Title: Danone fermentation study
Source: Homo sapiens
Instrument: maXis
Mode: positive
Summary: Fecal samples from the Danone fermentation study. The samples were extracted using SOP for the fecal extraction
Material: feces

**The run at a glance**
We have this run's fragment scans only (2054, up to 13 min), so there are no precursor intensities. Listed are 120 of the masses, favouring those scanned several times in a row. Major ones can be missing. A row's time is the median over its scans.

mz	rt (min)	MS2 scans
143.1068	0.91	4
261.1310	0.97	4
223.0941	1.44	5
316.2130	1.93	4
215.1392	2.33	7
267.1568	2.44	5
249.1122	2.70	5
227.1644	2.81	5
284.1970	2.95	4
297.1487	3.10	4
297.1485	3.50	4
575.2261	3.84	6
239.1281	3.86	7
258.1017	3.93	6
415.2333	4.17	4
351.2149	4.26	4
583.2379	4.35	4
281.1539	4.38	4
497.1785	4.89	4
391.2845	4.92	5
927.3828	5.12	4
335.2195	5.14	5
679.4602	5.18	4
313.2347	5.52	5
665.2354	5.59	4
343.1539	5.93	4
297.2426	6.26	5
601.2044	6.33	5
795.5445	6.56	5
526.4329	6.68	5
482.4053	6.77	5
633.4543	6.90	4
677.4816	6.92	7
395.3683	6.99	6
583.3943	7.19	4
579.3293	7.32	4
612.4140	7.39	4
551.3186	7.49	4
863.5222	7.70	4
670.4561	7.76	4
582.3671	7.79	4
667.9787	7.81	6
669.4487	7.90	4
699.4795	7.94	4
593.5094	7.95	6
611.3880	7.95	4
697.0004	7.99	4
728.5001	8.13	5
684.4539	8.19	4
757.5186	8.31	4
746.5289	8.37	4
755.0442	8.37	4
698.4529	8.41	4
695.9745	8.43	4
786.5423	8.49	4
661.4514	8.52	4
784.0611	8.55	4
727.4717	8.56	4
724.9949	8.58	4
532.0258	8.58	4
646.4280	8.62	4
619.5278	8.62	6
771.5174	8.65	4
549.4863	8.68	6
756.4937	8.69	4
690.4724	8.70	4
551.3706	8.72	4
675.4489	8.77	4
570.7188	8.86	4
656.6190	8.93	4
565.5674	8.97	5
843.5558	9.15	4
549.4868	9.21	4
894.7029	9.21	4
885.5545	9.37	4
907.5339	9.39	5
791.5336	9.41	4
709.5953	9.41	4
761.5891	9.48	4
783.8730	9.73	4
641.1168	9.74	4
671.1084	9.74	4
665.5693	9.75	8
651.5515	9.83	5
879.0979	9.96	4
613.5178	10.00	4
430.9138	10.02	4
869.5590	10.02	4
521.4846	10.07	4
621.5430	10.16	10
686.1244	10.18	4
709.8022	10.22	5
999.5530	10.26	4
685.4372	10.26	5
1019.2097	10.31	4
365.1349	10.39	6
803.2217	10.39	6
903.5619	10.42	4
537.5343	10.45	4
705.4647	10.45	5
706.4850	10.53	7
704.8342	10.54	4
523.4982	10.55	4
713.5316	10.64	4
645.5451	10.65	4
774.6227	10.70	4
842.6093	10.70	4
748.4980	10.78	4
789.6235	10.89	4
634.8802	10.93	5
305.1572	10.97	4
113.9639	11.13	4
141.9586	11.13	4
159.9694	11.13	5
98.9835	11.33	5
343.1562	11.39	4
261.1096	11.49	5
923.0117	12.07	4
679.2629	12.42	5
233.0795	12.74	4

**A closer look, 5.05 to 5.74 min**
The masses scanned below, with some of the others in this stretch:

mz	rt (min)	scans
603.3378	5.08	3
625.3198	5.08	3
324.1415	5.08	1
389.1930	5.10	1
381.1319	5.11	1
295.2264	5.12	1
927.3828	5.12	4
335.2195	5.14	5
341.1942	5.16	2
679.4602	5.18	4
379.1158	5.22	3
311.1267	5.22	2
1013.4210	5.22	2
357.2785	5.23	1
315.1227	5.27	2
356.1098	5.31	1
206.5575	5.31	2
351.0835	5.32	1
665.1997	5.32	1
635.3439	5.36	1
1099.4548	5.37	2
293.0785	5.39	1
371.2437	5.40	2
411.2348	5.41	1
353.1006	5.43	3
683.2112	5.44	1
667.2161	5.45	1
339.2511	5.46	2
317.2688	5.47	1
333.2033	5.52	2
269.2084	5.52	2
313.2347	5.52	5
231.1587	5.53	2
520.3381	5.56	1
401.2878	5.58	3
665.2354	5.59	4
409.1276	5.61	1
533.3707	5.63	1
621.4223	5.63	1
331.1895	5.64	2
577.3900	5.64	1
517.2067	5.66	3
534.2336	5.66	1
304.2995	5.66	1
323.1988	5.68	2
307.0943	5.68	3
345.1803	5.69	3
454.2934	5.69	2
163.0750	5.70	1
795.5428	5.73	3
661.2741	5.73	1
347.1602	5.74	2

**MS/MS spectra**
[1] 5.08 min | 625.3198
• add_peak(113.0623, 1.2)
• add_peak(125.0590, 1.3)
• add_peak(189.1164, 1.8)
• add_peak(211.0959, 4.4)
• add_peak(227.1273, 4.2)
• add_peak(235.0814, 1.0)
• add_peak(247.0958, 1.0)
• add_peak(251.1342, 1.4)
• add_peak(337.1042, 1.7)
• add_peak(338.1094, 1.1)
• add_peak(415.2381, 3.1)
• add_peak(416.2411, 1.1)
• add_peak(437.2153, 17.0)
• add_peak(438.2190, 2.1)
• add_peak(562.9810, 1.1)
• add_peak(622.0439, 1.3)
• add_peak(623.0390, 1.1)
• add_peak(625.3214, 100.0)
Best ion formula, uncertain: C30H50NaO12+.
Fragment ions:
- 625.3214: C30H50NaO12+ precursor
- 247.0958: C14H15O4+
- 235.0814: C9H15O7+
- 227.1273: C12H19O4+
- 211.0959: C11H15O4+
- 125.0590: C7H9O2+
Chance of each structure for C30H50O12 [M+Na]+:
- CC(CC(=O)O)OC1OC(COC(=O)C(C)(C)C)C(OC(=O)C(C)(C)C)C(OC(=O)C(C)(C)C)C1OC(=O)C(C)(C)C, p=0.18
- CCC(OC1OC(COC(=O)C(C)(C)C)C(OC(=O)C(C)(C)C)C(OC(=O)C(C)(C)C)C1OC(=O)C(C)(C)C)C(=O)O, p=0.03
- something else, p=0.79

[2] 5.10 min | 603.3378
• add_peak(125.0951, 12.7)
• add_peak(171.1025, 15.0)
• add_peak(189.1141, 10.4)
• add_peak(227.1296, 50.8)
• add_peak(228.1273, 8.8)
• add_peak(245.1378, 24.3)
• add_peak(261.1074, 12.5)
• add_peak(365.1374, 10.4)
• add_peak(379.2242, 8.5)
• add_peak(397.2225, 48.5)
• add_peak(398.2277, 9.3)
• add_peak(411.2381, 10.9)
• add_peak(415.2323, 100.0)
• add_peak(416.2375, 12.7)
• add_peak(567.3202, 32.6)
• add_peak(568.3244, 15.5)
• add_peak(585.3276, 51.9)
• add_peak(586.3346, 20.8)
Best ion formula, uncertain: C30H51O12+.
Fragment ions:
- 586.3346: C30H50O11+•
- 585.3276: C30H49O11+
- 415.2323: C21H35O8+
- 411.2381: C22H35O7+
- 397.2225: C21H33O7+
- 245.1378: C12H21O5+
- 125.0951: C8H13O+

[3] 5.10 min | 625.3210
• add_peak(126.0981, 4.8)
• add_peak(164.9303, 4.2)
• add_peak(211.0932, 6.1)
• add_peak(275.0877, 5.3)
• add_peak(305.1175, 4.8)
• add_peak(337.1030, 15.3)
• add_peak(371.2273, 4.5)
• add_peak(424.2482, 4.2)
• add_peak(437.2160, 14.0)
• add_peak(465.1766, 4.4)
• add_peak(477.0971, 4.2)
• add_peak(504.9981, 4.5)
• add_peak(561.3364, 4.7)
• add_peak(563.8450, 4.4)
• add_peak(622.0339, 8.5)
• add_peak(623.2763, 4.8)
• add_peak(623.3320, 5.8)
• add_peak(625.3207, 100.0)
Best ion formula, uncertain: C30H50NaO12+. This scan alone may not settle the call.

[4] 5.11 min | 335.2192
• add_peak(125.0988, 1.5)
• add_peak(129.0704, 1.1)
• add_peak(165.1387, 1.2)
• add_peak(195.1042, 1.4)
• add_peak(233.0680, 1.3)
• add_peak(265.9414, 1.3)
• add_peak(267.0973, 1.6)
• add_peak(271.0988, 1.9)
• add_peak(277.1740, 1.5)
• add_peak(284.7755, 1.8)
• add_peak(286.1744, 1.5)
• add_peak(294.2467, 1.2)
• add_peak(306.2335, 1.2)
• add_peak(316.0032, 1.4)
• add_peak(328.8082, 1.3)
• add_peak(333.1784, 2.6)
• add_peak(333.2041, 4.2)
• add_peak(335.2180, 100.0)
Best ion formula, uncertain: C18H32NaO4+.

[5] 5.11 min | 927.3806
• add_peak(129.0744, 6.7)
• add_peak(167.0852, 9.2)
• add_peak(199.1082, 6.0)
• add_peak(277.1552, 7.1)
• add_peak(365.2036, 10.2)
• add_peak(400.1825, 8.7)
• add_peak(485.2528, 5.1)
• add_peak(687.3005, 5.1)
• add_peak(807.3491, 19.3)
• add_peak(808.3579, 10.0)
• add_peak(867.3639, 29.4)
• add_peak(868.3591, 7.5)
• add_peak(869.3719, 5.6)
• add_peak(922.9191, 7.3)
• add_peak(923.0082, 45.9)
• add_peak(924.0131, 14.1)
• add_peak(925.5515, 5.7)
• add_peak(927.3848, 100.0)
Unassigned.

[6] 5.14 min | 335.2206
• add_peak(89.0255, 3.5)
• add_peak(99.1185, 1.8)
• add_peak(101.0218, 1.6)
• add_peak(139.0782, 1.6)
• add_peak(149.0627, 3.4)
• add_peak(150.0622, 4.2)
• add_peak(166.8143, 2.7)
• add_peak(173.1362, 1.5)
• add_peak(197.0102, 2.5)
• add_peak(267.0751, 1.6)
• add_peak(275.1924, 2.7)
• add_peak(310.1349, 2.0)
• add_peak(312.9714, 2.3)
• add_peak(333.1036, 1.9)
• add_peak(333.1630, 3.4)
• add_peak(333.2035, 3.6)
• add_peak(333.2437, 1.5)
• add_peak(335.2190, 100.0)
Best ion formula, uncertain: C18H32NaO4+. This scan alone may not settle the call.

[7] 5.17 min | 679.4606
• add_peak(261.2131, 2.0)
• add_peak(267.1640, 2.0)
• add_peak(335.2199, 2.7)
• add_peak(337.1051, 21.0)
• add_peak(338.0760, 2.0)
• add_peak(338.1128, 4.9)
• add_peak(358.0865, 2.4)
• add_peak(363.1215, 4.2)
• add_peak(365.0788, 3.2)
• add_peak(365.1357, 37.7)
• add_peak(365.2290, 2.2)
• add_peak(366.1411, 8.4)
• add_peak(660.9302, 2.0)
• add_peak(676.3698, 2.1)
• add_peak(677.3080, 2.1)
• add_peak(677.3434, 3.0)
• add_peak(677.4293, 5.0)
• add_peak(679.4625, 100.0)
Best ion formula, uncertain: C33H68NaO12+. This ion alone may not settle the call.

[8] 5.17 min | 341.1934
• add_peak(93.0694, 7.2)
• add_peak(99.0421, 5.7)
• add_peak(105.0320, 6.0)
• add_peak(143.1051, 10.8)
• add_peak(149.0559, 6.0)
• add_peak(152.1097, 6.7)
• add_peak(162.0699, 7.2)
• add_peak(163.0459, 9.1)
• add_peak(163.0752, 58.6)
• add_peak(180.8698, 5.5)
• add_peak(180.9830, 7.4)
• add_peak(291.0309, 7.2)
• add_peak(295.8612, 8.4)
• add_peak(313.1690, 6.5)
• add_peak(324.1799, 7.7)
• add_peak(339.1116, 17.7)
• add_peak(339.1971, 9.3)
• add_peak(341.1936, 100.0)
Best ion formula, uncertain: C18H29O6+. This scan alone may not settle the call.

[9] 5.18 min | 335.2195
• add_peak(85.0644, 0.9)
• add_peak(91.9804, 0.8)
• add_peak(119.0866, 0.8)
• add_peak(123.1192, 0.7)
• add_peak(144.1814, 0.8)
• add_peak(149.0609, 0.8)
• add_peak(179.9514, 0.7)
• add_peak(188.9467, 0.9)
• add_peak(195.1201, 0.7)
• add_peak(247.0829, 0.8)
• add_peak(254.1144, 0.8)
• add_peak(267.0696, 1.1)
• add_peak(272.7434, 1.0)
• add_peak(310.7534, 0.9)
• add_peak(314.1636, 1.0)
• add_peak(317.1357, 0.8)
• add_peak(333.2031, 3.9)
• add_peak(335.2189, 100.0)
Best ion formula, uncertain: C18H32NaO4+.

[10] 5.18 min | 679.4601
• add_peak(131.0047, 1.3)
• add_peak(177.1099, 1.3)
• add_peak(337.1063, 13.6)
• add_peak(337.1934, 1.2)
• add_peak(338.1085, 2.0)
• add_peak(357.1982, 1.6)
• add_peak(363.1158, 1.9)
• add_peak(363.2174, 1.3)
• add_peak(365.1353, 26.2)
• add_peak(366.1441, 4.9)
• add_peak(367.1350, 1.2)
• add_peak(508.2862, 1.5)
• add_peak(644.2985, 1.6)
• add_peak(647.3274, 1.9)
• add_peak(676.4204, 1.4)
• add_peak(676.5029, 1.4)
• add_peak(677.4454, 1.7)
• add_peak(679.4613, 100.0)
Best ion formula, uncertain: C33H68NaO12+. This ion alone may not settle the call.

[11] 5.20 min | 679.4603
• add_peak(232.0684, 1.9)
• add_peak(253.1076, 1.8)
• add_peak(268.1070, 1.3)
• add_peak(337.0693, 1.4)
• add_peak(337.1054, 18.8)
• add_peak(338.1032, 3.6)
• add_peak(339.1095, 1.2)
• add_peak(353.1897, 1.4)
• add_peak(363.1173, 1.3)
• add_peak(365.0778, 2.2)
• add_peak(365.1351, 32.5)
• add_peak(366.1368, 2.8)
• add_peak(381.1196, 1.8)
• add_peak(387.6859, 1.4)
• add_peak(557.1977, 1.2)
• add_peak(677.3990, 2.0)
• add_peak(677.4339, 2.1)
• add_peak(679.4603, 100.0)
Best ion formula, uncertain: C33H68NaO12+. This ion alone may not settle the call.

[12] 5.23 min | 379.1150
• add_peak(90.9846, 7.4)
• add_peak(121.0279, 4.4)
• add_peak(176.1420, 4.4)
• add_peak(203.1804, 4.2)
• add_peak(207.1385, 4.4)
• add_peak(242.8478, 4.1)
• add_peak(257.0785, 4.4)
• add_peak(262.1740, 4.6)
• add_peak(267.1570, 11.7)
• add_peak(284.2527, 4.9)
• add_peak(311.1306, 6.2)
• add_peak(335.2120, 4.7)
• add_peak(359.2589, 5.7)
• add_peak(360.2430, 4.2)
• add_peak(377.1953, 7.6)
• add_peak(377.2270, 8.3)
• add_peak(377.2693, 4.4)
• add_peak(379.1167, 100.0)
Best ion formula, uncertain: C20H20NaO6+. This scan alone may not settle the call.

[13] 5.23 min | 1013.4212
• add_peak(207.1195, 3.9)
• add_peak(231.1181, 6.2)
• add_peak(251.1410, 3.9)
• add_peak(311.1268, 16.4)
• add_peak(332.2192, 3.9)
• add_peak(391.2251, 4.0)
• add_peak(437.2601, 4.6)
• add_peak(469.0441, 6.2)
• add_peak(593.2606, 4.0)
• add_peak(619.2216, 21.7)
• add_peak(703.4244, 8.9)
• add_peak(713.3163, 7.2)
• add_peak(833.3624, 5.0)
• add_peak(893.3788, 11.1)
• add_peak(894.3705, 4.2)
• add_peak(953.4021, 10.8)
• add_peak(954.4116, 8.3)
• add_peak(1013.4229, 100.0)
Best ion formula, uncertain: C46H70NaO23+. This scan alone may not settle the call.
Fragment ions:
- 1013.4229: C46H70NaO23+ precursor
- 954.4116: C46H66O21+•
- 593.2606: C30H41O12+
- 251.1410: C16H20NaO+

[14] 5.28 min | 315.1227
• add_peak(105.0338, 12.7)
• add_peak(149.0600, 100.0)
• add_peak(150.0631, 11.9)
[M+H]+ of C18H18O5; best candidate, uncertain: Diethylene glycol dibenzoate, O=C(OCCOCCOC(=O)c1ccccc1)c1ccccc1.
Fragment ions:
- 149.0600: C9H9O2+
- 105.0338: C7H5O+
Chance of each structure for C18H18O5 [M+H]+:
- Diethylene glycol dibenzoate, O=C(OCCOCCOC(=O)c1ccccc1)c1ccccc1, p=0.62
- something else, p=0.38

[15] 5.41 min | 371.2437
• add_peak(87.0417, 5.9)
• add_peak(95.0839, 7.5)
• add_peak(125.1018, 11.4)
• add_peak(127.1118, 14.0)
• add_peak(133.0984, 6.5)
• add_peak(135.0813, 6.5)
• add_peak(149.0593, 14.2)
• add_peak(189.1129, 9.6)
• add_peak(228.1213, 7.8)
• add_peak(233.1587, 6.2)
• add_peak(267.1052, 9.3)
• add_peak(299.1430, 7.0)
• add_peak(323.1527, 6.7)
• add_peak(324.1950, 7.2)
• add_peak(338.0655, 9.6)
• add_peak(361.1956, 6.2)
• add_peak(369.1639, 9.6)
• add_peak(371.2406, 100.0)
Best ion formula, uncertain: C20H35O6+. This scan alone may not settle the call.

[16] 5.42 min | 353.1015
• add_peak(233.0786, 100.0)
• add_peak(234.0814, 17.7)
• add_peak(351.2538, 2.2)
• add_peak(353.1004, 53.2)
Best ion formula, uncertain: C18H18NaO6+. This scan alone may not settle the call.
Fragment ions:
- 353.1004: C18H18NaO6+ precursor
- 233.0786: C11H14NaO4+

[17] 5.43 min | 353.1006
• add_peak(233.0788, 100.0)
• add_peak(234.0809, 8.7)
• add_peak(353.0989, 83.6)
Likely formula C18H18O6 ([M+Na]+, ion C18H18NaO6+).
Fragment ions:
- 353.0989: C18H18NaO6+ precursor
- 233.0788: C11H14NaO4+
Chance of each structure for C18H18O6 [M+Na]+:
- O=C(OCCOCCOC(=O)c1ccccc1O)c1ccccc1 (in silico), p=0.22
- something else, p=0.78

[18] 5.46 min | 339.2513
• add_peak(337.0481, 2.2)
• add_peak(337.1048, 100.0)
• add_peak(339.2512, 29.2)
Best ion formula, uncertain: C18H36NaO4+. Some main peaks are unassigned, so the spectrum may be mixed.

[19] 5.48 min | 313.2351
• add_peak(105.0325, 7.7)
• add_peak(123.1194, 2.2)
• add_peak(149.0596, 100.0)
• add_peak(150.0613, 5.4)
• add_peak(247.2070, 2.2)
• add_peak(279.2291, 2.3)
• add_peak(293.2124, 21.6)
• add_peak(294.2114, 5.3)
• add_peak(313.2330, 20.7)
Best ion formula, uncertain: C18H33O4+. This scan alone may not settle the call.
Fragment ions:
- 149.0596: C9H9O2+
- 105.0325: C7H5O+

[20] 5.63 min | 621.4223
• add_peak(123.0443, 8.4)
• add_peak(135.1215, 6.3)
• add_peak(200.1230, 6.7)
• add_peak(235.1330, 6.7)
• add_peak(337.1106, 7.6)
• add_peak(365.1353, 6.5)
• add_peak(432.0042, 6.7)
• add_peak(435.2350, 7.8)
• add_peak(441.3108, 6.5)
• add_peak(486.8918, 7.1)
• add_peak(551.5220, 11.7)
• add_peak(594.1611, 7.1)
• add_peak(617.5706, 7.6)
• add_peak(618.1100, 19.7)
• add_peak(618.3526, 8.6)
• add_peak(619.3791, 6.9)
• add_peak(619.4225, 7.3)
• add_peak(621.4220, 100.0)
Fragments with one fitting formula: 123.0443 C7H7O2+.

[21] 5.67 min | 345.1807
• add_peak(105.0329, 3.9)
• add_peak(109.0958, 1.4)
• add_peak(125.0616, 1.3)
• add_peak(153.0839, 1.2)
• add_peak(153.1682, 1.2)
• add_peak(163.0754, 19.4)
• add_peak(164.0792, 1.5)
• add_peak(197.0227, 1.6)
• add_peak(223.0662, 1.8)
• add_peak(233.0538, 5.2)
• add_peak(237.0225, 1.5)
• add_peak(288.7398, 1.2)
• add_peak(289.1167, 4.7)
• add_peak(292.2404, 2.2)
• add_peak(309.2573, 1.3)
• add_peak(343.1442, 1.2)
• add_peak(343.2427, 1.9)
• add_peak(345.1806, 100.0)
Likely formula C19H24N2O4 ([M+H]+, ion C19H25N2O4+).
Fragment ions:
- 345.1806: C19H25N2O4+ precursor
- 289.1167: C15H17N2O4+
- 163.0754: C10H11O2+
- 105.0329: C7H5O+

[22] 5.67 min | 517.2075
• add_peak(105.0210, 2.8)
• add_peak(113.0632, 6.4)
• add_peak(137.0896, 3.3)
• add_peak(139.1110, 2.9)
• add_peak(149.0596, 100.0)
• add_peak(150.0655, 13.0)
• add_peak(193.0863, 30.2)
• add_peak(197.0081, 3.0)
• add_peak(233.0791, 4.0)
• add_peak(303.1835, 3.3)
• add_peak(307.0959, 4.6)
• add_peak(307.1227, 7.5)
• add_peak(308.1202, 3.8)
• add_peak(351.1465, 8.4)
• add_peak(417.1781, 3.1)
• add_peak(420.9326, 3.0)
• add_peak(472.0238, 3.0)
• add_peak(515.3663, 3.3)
Best ion formula, uncertain: C27H33O10+.
Fragment ions:
- 307.0959: C19H15O4+
- 193.0863: C11H13O3+
- 149.0596: C9H9O2+
Chance of each structure for C27H32O10 [M+H]+:
- O=C(CCCC(=O)OCCOCCOC(=O)c1ccccc1)OCCOCCOC(=O)c1ccccc1 (in silico), p=0.17
- something else, p=0.83

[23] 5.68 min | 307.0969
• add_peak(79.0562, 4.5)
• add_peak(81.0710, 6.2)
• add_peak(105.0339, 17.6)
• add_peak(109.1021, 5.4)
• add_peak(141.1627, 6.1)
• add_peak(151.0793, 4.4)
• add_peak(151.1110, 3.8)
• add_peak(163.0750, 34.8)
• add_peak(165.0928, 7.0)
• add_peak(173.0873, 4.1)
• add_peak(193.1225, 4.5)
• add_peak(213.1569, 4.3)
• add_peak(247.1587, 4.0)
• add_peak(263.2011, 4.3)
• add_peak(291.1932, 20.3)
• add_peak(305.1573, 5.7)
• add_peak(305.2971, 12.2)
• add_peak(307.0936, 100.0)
Best ion formula, uncertain: C14H16ClN4O2+. This scan alone may not settle the call.

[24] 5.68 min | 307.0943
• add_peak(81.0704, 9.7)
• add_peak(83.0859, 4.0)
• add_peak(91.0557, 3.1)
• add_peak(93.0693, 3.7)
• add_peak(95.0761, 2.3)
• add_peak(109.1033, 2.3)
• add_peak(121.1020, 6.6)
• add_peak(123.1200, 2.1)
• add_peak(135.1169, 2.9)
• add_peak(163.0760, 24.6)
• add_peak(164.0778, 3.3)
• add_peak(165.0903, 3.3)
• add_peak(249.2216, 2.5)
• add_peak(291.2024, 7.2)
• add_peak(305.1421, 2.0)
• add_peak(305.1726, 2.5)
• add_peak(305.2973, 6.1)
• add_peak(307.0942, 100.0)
Best ion formula, uncertain: C17H16NaO4+.
Fragment ions:
- 307.0942: C17H16NaO4+ precursor
- 165.0903: C10H13O2+
- 163.0760: C10H11O2+
- 121.1020: C9H13+
- 93.0693: C7H9+
- 83.0859: C6H11+
- 81.0704: C6H9+
Chance of each structure for C17H16O4 [M+Na]+:
- Flavokawain b, COc1cc(O)c(C(=O)C=Cc2ccccc2)c(OC)c1, p=0.34
- COc1cc(O)c2c(c1C)OC(c1ccccc1)CC2=O, p=0.05
- Alpinetin Methyl Ether, COc1cc(OC)c2c(c1)OC(c1ccccc1)CC2=O, p=0.04
- Comptonin, COc1c(C)c(O)cc2c1C(=O)CC(c1ccccc1)O2, p=0.03
- phenyl (E)-3-(2,5-dimethoxyphenyl)prop-2-enoate, COc1ccc(OC)c(C=CC(=O)Oc2ccccc2)c1, p=0.03
- something else, p=0.51

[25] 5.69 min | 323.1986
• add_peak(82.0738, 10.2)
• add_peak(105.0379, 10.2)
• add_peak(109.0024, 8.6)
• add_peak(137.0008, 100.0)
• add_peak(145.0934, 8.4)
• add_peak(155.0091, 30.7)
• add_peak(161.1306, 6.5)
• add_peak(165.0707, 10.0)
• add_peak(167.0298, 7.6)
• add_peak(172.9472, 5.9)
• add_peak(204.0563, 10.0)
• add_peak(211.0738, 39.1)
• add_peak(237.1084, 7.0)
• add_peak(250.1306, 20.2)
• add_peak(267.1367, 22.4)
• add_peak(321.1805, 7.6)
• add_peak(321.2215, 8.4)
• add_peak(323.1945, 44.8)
Best ion formula, uncertain: C15H32O5P+. This scan alone may not settle the call.

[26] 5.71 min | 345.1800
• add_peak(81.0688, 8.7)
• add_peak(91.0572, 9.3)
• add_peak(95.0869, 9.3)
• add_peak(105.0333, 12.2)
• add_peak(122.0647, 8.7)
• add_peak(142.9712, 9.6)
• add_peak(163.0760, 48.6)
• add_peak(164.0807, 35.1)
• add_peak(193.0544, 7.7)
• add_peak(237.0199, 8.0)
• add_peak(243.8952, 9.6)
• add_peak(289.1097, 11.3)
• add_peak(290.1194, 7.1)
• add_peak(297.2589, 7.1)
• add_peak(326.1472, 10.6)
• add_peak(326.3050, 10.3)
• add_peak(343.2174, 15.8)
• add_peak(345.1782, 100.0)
Best ion formula, uncertain: C19H25N2O4+. This scan alone may not settle the call.

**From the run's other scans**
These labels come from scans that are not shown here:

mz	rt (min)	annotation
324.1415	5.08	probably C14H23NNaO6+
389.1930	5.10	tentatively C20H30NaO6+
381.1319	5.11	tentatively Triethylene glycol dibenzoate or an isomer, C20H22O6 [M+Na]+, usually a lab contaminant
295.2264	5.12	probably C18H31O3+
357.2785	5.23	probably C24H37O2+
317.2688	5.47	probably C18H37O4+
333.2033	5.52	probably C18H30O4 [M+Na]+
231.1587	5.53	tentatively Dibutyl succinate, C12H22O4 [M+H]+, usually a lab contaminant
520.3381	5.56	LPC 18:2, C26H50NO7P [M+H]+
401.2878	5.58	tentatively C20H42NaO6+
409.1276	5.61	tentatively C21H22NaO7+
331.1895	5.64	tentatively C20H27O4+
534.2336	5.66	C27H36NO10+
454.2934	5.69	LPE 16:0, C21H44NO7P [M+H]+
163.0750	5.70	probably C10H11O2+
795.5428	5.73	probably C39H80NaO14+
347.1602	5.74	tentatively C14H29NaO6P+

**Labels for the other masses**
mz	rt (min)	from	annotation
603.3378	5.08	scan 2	tentatively C30H51O12+
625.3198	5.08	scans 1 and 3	tentatively C30H50NaO12+
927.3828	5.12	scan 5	no label
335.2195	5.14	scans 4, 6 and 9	tentatively C18H32NaO4+
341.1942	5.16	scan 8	tentatively C18H29O6+
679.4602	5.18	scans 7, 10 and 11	tentatively C33H68NaO12+
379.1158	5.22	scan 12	tentatively C20H20NaO6+
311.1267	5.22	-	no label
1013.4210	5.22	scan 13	tentatively C46H70NaO23+
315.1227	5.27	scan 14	tentatively Diethylene glycol dibenzoate, C18H18O5 [M+H]+, usually a lab contaminant
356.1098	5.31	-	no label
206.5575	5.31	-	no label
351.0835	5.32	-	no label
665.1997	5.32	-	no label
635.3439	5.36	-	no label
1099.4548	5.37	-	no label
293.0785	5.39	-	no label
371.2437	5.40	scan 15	tentatively C20H35O6+
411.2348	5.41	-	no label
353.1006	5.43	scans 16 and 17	probably C18H18O6 [M+Na]+
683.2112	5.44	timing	probably [2M+Na]+ of the molecule that gives 353.1006 (C18H18O6)
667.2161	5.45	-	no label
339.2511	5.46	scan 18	tentatively C18H36NaO4+ (the spectrum may be mixed)
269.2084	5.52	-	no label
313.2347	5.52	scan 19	tentatively C18H33O4+
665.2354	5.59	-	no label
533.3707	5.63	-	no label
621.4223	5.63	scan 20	no label
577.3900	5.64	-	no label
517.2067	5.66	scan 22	tentatively C27H33O10+
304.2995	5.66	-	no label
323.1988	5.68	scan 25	tentatively C15H32O5P+
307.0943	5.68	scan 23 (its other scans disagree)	tentatively C14H16ClN4O2+
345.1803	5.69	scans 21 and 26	probably C19H24N2O4 [M+H]+
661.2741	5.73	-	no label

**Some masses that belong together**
- At 5.43 min, 2 masses probably come from one molecule, C18H18O6: 353.1006 [M+Na]+ and 683.2112 [2M+Na]+.